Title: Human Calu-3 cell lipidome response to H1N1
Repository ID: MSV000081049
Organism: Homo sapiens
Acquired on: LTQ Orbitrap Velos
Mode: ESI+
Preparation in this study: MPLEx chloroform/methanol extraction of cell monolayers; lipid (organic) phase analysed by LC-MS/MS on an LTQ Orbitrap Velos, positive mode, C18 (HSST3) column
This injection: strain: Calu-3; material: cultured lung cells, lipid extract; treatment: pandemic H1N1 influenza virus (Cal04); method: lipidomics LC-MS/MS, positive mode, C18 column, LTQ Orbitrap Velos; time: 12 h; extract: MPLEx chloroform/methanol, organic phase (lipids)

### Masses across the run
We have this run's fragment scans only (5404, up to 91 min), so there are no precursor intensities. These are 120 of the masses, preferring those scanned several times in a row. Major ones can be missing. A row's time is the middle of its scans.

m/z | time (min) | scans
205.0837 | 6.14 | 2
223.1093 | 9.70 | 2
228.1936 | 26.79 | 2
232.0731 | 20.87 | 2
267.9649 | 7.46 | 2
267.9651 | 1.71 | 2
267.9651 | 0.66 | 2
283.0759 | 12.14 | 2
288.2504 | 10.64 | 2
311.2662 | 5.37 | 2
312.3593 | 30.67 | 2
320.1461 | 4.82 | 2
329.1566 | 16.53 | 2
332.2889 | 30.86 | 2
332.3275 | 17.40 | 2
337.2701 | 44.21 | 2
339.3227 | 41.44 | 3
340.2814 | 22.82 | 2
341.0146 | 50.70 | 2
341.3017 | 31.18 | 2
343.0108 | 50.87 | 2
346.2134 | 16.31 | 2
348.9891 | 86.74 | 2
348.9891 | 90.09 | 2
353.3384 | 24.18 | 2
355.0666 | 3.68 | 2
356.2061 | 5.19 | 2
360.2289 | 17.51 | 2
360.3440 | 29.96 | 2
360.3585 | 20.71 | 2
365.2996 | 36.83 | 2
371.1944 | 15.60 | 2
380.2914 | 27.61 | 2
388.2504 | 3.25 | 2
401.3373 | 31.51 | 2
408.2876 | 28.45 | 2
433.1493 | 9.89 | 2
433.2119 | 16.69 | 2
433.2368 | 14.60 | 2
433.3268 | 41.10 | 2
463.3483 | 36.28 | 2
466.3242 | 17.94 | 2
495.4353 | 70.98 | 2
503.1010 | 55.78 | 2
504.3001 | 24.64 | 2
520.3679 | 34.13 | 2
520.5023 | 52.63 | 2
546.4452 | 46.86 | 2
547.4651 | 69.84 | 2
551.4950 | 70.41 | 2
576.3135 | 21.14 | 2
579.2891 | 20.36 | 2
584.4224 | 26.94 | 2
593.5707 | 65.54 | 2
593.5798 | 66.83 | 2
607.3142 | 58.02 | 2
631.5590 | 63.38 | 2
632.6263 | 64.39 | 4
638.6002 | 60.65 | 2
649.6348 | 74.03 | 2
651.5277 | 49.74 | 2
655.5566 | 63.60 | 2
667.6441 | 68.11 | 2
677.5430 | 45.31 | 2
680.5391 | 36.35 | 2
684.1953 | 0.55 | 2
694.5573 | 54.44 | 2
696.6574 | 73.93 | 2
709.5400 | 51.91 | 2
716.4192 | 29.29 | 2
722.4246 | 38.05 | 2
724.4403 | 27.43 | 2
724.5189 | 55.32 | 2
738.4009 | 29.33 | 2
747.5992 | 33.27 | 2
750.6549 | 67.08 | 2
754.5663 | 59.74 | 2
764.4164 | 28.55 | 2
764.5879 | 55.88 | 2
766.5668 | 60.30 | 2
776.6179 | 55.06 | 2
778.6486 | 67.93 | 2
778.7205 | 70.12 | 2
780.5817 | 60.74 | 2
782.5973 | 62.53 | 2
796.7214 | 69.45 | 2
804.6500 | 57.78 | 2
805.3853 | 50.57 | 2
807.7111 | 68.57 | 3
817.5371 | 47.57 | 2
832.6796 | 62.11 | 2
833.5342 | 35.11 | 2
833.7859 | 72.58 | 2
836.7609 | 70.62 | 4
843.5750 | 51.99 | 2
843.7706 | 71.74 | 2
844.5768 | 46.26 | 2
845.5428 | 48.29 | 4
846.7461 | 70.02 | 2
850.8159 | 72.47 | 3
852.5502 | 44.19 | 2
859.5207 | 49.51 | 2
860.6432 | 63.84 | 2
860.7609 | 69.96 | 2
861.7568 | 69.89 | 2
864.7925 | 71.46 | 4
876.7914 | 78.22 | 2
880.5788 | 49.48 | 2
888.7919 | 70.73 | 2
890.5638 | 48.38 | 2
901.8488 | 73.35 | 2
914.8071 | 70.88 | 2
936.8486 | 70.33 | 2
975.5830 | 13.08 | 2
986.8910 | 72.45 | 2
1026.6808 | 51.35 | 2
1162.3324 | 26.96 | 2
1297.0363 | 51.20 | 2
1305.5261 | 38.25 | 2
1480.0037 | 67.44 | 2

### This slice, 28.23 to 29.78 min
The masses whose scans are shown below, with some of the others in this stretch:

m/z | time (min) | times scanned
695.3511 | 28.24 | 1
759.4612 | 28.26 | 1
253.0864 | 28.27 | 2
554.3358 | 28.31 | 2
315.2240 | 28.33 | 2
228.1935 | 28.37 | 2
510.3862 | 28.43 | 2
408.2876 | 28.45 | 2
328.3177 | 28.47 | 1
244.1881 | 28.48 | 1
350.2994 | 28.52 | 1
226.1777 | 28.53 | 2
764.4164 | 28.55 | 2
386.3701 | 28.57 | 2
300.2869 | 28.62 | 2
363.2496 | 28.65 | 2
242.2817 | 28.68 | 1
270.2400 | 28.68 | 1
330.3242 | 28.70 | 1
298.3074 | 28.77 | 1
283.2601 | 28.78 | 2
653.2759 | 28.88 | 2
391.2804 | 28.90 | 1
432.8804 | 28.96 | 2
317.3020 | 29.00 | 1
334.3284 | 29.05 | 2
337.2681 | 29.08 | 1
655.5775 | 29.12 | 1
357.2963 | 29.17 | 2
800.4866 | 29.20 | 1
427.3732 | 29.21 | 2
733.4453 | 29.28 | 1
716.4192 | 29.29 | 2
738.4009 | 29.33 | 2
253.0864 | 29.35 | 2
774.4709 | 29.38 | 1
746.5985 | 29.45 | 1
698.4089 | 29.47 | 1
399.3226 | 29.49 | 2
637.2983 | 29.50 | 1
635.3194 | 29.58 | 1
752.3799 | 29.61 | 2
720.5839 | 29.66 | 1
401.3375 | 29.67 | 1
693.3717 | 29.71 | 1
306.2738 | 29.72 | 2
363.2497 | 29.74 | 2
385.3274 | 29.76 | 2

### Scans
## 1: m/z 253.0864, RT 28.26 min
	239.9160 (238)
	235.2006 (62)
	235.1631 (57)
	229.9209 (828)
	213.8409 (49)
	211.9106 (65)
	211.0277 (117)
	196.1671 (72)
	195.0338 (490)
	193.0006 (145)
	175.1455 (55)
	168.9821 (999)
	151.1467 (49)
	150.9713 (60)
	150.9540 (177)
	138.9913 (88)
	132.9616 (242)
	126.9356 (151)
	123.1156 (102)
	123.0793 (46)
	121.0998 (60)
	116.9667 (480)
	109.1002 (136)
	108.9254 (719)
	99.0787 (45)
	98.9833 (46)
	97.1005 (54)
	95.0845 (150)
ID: Small ions: 123.1156 C9H15+, 121.0998 C9H13+, 109.1002 C8H13+, 97.1005 C7H13+, 95.0845 C7H11+. Formula: undetermined. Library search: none.

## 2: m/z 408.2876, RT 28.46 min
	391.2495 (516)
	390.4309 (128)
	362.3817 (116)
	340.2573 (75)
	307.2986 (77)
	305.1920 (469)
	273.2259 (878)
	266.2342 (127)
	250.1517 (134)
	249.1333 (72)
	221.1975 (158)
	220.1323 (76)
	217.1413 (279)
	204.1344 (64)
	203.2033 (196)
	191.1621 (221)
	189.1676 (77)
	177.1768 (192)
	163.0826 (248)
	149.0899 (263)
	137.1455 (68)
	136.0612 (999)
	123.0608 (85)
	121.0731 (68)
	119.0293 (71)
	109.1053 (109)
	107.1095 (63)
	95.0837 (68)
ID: Ion formula C24H42NO2S+; adduct and structure open. A better scan would help confirm this. Some main peaks are unassigned, so the spectrum may be mixed.

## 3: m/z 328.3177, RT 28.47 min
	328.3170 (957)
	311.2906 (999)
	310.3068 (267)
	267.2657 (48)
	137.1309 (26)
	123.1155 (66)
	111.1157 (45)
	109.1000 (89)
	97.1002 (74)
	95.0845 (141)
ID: [M+H]+ of C20H41NO2; probably NAE 18:0, CCCCCCCCCCCCCCCCCC(=O)NCCO or a near isomer. Likely class: Organonitrogen compounds.
Peak formulas, by exact mass:
  328.3170 C20H42NO2+ precursor
  311.2906 C20H39O2+
  310.3068 C20H40NO+
  267.2657 C18H35O+
  123.1155 C9H15+
  111.1157 C8H15+
  109.1000 C8H13+
  97.1002 C7H13+
  95.0845 C7H11+

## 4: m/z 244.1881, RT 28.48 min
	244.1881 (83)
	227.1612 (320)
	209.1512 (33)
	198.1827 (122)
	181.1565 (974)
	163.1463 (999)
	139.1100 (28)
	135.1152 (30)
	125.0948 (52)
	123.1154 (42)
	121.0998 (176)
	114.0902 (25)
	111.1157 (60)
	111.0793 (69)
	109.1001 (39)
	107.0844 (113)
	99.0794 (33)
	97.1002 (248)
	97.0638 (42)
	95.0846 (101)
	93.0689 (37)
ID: Ion formula C13H26NO3+; adduct and structure open.
Peak formulas, by exact mass:
  244.1881 C13H26NO3+ precursor
  227.1612 C13H23O3+
  198.1827 C12H24NO+
  181.1565 C12H21O+
  163.1463 C12H19+
  125.0948 C8H13O+
  123.1154 C9H15+
  121.0998 C9H13+
  111.1157 C8H15+
  111.0793 C7H11O+
  107.0844 C8H11+
  97.1002 C7H13+
  97.0638 C6H9O+
  95.0846 C7H11+

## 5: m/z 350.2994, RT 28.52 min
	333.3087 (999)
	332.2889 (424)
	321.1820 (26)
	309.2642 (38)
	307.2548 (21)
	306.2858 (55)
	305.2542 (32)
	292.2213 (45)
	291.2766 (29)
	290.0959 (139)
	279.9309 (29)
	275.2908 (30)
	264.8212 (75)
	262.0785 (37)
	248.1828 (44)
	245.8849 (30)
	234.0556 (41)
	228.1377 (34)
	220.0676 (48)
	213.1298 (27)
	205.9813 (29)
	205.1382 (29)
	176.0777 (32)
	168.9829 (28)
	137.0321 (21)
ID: Comes out with scan 3, and the two masses fit one molecule, C20H41NO2, as [M+H]+ there and [M+Na]+ here. So this ion is probably C20H41NNaO2+.

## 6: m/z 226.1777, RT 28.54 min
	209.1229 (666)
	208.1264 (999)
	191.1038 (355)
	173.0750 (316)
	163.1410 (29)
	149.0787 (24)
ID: Ion formula C13H24NO2+; adduct and structure open. A better scan would help confirm this. Some main peaks are unassigned, so the spectrum may be mixed.

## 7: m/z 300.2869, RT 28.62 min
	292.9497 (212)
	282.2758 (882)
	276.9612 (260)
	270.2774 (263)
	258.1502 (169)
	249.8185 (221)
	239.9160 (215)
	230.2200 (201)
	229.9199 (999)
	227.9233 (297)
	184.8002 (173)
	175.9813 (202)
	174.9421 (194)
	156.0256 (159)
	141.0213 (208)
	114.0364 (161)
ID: Ion C18H38NO2+, likely [M+H]+ of C18H37NO2; structure open.

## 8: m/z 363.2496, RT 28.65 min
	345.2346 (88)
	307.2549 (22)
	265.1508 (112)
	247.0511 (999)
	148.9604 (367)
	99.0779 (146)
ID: Ion formula C22H35O4+; adduct and structure open. A better scan would help confirm this. Some main peaks are unassigned, so the spectrum may be mixed.

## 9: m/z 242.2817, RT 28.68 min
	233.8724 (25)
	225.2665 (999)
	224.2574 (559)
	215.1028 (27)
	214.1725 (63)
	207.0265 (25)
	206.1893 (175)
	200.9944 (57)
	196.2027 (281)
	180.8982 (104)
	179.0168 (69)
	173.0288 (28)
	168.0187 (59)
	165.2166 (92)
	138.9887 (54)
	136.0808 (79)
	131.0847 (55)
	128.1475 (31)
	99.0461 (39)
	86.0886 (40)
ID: Best ion formula, uncertain: C16H36N+. Some main peaks are unassigned, so the spectrum may be mixed.

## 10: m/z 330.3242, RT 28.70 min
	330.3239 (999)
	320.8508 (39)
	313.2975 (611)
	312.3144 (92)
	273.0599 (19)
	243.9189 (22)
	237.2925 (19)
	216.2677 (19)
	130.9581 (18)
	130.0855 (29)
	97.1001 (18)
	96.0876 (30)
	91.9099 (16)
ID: Mass differences fit NH3 to 313.2975, H2O to 312.3144. Formula: undetermined. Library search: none.

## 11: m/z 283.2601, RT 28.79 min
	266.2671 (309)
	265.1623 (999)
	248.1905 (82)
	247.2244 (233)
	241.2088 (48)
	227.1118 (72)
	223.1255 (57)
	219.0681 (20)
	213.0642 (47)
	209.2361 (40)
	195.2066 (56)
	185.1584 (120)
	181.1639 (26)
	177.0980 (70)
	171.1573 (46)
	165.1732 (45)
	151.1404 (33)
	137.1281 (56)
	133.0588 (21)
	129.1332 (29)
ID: Ion formula C18H35O2+; adduct and structure open. A better scan would help confirm this. Some main peaks are unassigned, so the spectrum may be mixed.

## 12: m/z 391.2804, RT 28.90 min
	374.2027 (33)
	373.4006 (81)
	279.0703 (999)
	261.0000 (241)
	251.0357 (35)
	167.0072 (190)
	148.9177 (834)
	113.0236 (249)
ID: Best ion formula, uncertain: C24H39O4+. A better scan would help confirm this. Some main peaks are unassigned, so the spectrum may be mixed.

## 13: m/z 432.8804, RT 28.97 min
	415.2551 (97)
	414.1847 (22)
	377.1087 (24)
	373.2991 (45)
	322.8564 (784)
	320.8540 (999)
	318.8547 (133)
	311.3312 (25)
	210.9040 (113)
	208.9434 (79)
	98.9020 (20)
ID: Reads as inorganic or metal-containing ion.

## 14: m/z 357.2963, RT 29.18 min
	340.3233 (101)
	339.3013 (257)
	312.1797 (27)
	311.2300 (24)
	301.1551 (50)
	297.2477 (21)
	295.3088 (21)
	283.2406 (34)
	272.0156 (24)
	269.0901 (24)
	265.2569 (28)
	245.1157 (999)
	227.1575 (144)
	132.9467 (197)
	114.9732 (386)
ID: Best ion formula, uncertain: C21H41O4+. A better scan would help confirm this. Some main peaks are unassigned, so the spectrum may be mixed.

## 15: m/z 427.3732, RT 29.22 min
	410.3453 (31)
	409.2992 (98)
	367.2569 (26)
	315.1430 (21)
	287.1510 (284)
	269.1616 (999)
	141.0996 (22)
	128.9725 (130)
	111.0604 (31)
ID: Ion formula C26H51O4+; adduct and structure open. A better scan would help confirm this. Some main peaks are unassigned, so the spectrum may be mixed.

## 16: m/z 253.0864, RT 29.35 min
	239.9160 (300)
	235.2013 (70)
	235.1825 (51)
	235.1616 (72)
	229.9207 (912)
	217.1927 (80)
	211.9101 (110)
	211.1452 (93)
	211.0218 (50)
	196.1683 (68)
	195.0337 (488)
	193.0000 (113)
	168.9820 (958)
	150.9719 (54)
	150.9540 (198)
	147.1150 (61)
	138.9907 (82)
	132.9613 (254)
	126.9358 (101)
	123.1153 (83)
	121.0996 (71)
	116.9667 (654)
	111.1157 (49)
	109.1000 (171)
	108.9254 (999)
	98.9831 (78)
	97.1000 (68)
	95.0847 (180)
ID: Small ions: 147.1150 C11H15+, 123.1153 C9H15+, 121.0996 C9H13+, 109.1000 C8H13+, 97.1000 C7H13+, 95.0847 C7H11+. Formula: undetermined. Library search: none.

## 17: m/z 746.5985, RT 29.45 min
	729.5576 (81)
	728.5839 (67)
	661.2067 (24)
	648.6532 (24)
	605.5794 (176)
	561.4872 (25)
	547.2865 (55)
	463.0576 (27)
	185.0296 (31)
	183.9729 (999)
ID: Best ion formula, uncertain: C42H85NO7P+. Some main peaks are unassigned, so the spectrum may be mixed.

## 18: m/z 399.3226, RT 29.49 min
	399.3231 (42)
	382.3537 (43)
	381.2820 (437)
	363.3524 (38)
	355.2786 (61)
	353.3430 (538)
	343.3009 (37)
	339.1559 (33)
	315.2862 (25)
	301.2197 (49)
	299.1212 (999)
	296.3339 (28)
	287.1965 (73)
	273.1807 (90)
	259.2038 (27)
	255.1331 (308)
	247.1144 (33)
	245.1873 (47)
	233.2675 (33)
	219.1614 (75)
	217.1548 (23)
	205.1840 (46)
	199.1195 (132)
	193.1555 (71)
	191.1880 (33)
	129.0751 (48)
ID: Best ion formula, uncertain: C27H43O2+. A better scan would help confirm this. Some main peaks are unassigned, so the spectrum may be mixed.

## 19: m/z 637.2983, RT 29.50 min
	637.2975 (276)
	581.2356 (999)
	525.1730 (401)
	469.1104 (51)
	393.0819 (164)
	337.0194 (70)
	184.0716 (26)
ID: Tentatively CC(C)(C)c1ccc(OP2(=O)OCC3(CO2)COP(=O)(Oc2ccc(C(C)(C)C)cc2C(C)(C)C)OC3)c(C(C)(C)C)c1 (C33H50O8P2, [M+H]+). A better scan would help confirm this.
Ranked candidates for C33H50O8P2 [M+H]+:
  0.59 CC(C)(C)c1ccc(OP2(=O)OCC3(CO2)COP(=O)(Oc2ccc(C(C)(C)C)cc2C(C)(C)C)OC3)c(C(C)(C)C)c1
  0.41 something else
Peak formulas, by exact mass:
  637.2975 C33H51O8P2+ precursor
  581.2356 C29H43O8P2+
  525.1730 C25H35O8P2+
  393.0819 C15H23O8P2+
  337.0194 C11H15O8P2+

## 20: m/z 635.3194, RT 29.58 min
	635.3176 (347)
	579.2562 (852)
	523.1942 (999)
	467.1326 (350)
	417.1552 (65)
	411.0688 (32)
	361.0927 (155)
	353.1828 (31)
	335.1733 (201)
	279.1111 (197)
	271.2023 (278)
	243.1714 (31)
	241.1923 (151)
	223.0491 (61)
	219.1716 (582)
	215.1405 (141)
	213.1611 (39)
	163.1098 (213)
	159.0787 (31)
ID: Mass differences fit C4H8 to 579.2562. Small ions: 163.1098 C11H15O+. Formula: undetermined. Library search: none.

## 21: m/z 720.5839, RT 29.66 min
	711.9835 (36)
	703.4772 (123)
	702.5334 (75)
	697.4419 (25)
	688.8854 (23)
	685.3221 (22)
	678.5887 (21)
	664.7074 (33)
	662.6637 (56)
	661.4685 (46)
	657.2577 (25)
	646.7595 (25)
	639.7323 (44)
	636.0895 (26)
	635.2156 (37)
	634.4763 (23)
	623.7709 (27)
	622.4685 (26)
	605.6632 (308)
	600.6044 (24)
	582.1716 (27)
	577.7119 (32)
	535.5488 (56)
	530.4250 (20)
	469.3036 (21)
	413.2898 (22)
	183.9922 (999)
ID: Best ion formula, uncertain: C40H83NO7P+.

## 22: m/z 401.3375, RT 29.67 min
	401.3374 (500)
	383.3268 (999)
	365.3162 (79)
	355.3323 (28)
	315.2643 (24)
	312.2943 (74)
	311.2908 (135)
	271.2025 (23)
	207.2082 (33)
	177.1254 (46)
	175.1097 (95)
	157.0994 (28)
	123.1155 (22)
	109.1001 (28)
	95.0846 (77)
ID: Ion formula C27H45O2+; adduct and structure open. Likely class: Steroids and steroid derivatives.
Peak formulas, by exact mass:
  401.3374 C27H45O2+ precursor
  383.3268 C27H43O+
  365.3162 C27H41+
  311.2908 C20H39O2+
  177.1254 C12H17O+
  175.1097 C12H15O+
  95.0846 C7H11+

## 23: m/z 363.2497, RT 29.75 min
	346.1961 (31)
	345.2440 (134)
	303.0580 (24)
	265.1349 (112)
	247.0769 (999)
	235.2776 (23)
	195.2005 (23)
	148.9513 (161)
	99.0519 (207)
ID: Best ion formula, uncertain: C22H35O4+. Some main peaks are unassigned, so the spectrum may be mixed.

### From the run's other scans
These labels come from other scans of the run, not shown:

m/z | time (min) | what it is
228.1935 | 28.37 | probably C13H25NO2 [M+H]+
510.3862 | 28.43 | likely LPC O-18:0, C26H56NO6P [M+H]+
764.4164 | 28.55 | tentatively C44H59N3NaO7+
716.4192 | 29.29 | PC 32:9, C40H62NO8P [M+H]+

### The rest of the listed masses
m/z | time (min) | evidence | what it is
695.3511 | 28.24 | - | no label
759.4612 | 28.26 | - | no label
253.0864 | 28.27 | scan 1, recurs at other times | no label (perhaps background, or a peak's tail)
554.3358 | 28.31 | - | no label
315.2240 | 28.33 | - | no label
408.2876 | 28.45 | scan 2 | probably C24H42NO2S+ (the spectrum may be mixed)
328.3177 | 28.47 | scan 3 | likely NAE 18:0 or an isomer, C20H41NO2 [M+H]+
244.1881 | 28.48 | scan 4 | C13H26NO3+
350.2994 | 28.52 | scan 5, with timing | probably [M+Na]+ of the molecule that gives 328.3177 (likely NAE 18:0 or an isomer)
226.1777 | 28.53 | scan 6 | probably C13H24NO2+ (the spectrum may be mixed)
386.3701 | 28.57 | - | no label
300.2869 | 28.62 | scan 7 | probably C18H37NO2 [M+H]+
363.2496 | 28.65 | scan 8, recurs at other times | probably C22H35O4+ (the spectrum may be mixed) (perhaps background, or a peak's tail)
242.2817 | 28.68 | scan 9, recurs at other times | tentatively C16H36N+ (the spectrum may be mixed) (perhaps background, or a peak's tail)
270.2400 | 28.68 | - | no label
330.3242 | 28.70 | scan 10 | no label
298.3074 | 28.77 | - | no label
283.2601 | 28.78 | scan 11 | probably C18H35O2+ (the spectrum may be mixed)
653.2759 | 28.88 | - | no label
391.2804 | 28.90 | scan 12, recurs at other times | tentatively C24H39O4+ (the spectrum may be mixed) (perhaps background, or a peak's tail)
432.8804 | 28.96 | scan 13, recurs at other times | probably an inorganic or metal-containing ion (perhaps background, or a peak's tail)
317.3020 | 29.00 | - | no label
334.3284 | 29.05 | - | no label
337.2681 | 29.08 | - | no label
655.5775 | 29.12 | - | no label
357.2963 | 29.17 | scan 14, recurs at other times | tentatively C21H41O4+ (the spectrum may be mixed) (perhaps background, or a peak's tail)
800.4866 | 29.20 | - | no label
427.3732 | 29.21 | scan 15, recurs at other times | probably C26H51O4+ (the spectrum may be mixed) (perhaps background, or a peak's tail)
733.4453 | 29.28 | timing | probably [M+NH4]+ of the molecule that gives 716.4192 (PC 32:9)
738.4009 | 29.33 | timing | probably [M+Na]+ of the molecule that gives 716.4192 (PC 32:9)
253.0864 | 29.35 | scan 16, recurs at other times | no label (perhaps background, or a peak's tail)
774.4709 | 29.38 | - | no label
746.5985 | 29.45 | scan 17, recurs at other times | tentatively C42H85NO7P+ (the spectrum may be mixed) (perhaps background, or a peak's tail)
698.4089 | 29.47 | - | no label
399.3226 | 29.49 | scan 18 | tentatively C27H43O2+ (the spectrum may be mixed)
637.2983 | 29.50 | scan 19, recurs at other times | tentatively CC(C)(C)c1ccc(OP2(=O)OCC3(CO2)COP(=O)(Oc2ccc(C(C)(C)C)cc2C(C)(C)C)OC3)c(C(C)(C)C)c1, C33H50O8P2 [M+H]+, usually a lab contaminant (perhaps background, or a peak's tail)
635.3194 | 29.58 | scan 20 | no label
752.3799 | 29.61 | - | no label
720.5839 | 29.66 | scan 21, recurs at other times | tentatively C40H83NO7P+ (perhaps background, or a peak's tail)
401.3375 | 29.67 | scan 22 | C27H45O2+
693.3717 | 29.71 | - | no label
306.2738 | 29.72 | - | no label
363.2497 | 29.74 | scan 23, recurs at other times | tentatively C22H35O4+ (the spectrum may be mixed) (perhaps background, or a peak's tail)
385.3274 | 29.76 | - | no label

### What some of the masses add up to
- At 28.47 min, 2 masses probably come from one molecule, likely NAE 18:0 or an isomer (C20H41NO2): 328.3177 [M+H]+ and 350.2994 [M+Na]+.
- At 29.29 min, 3 masses probably come from one molecule, PC 32:9 (C40H62NO8P): 716.4192 [M+H]+, 738.4009 [M+Na]+ and 733.4453 [M+NH4]+.